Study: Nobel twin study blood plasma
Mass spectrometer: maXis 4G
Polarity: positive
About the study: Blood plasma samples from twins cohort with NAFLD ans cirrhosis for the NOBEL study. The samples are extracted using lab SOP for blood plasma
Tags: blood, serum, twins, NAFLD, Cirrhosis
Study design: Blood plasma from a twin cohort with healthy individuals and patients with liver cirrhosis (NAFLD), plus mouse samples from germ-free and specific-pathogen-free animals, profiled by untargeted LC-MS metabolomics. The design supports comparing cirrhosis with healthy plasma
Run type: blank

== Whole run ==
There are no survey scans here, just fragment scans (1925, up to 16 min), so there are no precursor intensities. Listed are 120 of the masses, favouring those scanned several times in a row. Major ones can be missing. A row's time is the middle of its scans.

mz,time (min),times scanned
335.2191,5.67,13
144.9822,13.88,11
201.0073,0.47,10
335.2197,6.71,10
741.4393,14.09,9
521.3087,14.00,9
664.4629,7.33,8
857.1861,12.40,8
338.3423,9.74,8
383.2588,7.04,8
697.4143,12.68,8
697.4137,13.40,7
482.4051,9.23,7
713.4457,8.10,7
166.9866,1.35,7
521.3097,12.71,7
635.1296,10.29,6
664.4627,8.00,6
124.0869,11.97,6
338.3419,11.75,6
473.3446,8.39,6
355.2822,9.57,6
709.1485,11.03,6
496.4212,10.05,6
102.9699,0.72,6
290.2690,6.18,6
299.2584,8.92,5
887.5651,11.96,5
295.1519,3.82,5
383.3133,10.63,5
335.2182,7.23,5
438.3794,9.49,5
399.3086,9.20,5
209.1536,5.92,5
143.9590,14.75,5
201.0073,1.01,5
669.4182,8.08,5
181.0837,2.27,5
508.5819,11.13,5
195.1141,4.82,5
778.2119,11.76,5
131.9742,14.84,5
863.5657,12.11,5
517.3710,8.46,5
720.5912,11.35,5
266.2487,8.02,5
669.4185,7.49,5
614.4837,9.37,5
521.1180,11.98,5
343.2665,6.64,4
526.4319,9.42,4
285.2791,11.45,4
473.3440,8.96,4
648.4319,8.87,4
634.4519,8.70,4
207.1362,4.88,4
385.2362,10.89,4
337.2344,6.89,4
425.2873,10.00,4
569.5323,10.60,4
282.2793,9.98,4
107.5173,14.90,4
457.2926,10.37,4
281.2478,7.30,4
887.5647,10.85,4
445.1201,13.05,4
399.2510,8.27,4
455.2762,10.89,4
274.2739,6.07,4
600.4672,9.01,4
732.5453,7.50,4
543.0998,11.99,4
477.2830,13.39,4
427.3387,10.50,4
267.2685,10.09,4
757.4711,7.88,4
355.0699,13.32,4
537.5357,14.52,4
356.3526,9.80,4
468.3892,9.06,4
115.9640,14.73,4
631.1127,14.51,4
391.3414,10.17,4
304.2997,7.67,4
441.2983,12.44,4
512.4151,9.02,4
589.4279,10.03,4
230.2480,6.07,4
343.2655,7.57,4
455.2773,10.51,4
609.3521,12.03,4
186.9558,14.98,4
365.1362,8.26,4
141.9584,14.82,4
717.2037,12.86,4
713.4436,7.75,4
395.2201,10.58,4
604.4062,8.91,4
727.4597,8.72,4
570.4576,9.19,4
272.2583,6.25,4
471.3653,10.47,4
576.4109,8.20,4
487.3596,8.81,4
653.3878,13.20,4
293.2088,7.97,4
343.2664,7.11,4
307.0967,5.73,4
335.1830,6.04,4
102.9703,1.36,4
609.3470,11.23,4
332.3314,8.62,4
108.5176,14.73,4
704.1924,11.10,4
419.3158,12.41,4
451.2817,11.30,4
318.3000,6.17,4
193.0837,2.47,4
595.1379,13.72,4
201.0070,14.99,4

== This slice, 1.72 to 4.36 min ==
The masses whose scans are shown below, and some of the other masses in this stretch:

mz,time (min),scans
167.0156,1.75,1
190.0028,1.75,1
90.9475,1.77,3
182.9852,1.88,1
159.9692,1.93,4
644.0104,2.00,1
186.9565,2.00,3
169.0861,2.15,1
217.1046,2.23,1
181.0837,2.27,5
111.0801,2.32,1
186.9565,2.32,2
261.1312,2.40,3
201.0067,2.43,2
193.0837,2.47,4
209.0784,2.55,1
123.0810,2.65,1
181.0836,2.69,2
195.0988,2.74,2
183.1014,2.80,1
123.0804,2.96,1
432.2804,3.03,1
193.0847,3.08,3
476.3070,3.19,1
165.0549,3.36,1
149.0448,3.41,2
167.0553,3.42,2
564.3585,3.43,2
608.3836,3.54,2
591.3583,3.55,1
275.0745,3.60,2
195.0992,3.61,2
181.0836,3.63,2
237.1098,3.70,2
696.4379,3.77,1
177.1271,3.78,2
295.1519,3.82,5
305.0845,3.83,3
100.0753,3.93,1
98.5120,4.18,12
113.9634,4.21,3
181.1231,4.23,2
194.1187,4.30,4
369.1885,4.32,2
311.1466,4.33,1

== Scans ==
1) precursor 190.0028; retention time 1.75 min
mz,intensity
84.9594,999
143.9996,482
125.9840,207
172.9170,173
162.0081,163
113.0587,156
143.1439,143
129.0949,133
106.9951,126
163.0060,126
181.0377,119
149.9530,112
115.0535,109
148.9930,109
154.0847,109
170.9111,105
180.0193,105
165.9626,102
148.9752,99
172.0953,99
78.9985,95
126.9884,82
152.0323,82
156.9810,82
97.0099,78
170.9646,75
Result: Losses from the precursor: CO to 162.0081.

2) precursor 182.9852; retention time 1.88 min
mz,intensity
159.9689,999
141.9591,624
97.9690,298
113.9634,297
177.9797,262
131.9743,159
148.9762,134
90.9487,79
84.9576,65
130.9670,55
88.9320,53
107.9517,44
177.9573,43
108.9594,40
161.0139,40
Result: Reads as inorganic or metal-containing ion.

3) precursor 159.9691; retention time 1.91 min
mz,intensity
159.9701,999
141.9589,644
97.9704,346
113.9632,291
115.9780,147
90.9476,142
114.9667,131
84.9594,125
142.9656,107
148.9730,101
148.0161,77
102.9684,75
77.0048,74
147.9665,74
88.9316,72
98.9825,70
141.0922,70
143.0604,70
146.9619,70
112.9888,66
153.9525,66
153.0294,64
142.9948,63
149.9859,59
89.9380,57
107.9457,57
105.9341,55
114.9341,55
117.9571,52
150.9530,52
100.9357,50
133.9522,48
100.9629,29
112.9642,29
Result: Reads as inorganic or metal-containing ion.

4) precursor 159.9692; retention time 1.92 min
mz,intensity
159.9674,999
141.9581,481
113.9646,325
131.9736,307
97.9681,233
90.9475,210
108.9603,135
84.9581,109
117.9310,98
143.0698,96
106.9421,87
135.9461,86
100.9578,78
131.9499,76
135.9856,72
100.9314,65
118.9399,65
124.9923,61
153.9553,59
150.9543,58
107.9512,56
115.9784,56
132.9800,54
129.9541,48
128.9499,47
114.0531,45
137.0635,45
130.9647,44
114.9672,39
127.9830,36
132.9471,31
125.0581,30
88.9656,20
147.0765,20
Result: Reads as inorganic or metal-containing ion.

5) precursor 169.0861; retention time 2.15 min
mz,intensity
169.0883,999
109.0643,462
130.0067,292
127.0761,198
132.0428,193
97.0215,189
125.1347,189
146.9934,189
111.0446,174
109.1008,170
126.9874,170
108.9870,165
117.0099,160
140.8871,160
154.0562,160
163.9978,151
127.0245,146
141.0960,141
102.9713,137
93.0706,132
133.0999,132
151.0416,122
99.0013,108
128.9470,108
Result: Losses from the precursor: C2H2O to 127.0761, C2H4O2 to 109.0643. Low-mass fragments fit 127.0761 C7H11O2+, 111.0446 C6H7O2+, 109.1008 C8H13+, 93.0706 C7H9+.

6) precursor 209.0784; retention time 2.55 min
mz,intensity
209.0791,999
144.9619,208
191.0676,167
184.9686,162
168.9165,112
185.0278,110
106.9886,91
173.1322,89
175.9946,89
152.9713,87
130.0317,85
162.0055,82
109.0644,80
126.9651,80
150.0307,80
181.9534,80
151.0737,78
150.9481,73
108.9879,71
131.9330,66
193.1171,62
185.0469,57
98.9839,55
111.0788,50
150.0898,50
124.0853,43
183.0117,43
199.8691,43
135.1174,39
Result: Losses from the precursor: H2O to 191.0676.

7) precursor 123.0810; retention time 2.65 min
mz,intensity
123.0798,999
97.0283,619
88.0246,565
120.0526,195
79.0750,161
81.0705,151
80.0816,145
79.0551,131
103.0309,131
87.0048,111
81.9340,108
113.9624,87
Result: Ion formula probably C8H11O+. The call may need more than this one scan. Some main peaks are unassigned, so the spectrum may be mixed.

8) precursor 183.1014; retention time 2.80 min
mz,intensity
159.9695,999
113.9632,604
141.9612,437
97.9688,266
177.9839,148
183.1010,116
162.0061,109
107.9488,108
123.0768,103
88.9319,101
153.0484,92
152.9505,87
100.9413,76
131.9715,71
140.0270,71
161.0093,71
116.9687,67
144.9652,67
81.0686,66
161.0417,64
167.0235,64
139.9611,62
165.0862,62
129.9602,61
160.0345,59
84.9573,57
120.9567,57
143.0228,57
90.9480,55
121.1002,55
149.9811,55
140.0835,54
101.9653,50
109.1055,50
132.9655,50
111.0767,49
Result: Ion formula probably C10H15O3+. Some main peaks are unassigned, so the spectrum may be mixed.

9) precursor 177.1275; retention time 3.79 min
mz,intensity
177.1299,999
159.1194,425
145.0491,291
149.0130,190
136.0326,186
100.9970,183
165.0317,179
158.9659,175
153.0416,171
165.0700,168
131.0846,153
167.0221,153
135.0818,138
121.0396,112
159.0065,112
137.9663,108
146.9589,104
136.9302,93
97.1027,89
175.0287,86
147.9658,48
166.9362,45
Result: Losses from the precursor: C2H6O to 131.0846. Low-mass fragments fit 131.0846 C10H11+.

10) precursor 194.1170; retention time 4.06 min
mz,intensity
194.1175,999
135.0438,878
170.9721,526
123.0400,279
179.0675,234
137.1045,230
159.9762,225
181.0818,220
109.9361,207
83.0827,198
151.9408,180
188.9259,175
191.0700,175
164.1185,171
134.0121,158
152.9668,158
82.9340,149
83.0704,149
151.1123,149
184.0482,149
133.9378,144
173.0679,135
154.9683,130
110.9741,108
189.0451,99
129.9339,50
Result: Ion formula probably C11H16NO2+. Some main peaks are unassigned, so the spectrum may be mixed.

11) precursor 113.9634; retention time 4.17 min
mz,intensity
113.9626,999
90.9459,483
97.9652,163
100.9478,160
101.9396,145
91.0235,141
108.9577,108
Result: Reads as inorganic or metal-containing ion.

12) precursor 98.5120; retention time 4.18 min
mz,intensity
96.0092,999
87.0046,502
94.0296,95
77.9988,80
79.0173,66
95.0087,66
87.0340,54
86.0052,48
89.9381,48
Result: No confident match or formula.

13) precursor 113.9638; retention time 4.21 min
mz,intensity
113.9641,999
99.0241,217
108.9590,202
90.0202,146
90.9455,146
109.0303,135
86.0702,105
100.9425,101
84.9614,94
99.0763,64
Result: Likely iron adduct ion: FeC2H4NO+. A better scan would help confirm this.

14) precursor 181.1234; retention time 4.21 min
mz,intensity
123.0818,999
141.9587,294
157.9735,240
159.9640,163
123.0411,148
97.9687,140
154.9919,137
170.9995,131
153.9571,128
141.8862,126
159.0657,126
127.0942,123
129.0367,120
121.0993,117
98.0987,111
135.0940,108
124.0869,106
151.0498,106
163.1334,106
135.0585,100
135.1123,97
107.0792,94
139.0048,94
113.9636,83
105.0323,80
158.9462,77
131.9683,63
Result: Unknown.

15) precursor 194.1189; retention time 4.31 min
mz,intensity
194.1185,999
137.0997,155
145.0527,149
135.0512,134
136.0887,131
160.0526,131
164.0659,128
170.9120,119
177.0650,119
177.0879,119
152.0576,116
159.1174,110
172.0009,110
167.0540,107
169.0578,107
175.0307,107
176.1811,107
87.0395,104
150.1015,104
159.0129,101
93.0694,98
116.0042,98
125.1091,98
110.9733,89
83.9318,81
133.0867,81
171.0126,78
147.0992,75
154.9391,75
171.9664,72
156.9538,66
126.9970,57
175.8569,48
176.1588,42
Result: Reads as inorganic or metal-containing ion. A better scan would help confirm this.

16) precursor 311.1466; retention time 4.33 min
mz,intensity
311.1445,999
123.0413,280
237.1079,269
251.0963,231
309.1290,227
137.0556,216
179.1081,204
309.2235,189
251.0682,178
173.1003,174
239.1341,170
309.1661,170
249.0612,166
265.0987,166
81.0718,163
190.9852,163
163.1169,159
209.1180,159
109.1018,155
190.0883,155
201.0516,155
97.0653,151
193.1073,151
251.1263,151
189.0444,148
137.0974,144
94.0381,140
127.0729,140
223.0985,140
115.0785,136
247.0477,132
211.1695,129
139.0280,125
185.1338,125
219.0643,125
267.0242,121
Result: Ion formula probably C14H24NaO6+. The call may need more than this one scan. Some main peaks are unassigned, so the spectrum may be mixed.

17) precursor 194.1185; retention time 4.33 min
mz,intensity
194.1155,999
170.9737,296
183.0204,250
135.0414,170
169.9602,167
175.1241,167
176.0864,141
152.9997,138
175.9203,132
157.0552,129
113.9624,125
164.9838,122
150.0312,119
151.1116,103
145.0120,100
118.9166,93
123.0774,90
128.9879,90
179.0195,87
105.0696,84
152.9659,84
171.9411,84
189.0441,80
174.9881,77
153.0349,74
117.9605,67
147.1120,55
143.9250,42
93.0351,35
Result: Losses from the precursor: HNCO to 151.1116. Low-mass fragments fit 105.0696 C8H9+.

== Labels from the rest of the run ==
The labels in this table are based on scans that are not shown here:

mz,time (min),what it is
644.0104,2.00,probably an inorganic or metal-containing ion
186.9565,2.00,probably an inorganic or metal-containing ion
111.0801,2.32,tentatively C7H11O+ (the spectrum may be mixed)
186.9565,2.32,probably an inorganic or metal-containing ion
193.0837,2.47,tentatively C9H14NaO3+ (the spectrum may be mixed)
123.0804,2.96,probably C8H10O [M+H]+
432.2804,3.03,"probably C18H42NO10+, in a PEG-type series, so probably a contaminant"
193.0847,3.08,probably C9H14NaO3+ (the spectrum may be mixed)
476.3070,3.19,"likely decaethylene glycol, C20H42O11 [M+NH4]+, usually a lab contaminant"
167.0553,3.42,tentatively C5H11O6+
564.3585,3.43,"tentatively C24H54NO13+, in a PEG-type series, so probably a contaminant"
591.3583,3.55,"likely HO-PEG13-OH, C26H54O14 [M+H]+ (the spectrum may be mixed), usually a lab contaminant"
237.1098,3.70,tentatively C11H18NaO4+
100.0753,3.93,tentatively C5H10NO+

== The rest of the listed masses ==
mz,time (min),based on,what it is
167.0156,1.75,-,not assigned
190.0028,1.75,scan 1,not assigned
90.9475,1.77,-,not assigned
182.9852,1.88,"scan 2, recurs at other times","probably an inorganic or metal-containing ion (perhaps background, or a peak's tail)"
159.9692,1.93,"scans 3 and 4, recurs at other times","probably an inorganic or metal-containing ion (perhaps background, or a peak's tail)"
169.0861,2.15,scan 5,not assigned
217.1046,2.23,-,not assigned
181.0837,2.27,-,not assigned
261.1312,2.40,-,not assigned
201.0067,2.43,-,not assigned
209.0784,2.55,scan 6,not assigned
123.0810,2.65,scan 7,tentatively C8H11O+ (the spectrum may be mixed)
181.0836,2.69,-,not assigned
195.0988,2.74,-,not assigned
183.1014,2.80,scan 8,tentatively C10H15O3+ (the spectrum may be mixed)
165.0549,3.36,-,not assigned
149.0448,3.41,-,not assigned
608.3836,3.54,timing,"probably [M+NH4]+ of the molecule that gives 591.3583 (likely HO-PEG13-OH), usually a lab contaminant"
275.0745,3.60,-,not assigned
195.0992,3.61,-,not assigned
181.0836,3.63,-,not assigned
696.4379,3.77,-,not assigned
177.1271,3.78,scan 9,not assigned
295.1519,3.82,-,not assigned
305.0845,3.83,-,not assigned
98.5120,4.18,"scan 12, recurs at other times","not assigned (perhaps background, or a peak's tail)"
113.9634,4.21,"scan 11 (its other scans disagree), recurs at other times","probably an inorganic or metal-containing ion (perhaps background, or a peak's tail)"
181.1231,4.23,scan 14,not assigned
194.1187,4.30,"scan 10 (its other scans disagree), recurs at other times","tentatively C11H16NO2+ (the spectrum may be mixed) (perhaps background, or a peak's tail)"
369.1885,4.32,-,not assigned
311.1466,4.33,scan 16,tentatively C14H24NaO6+ (the spectrum may be mixed)

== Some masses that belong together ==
- At 3.55 min, 2 masses probably come from one molecule, likely HO-PEG13-OH (C26H54O14), usually a lab contaminant: 591.3583 [M+H]+ and 608.3836 [M+NH4]+.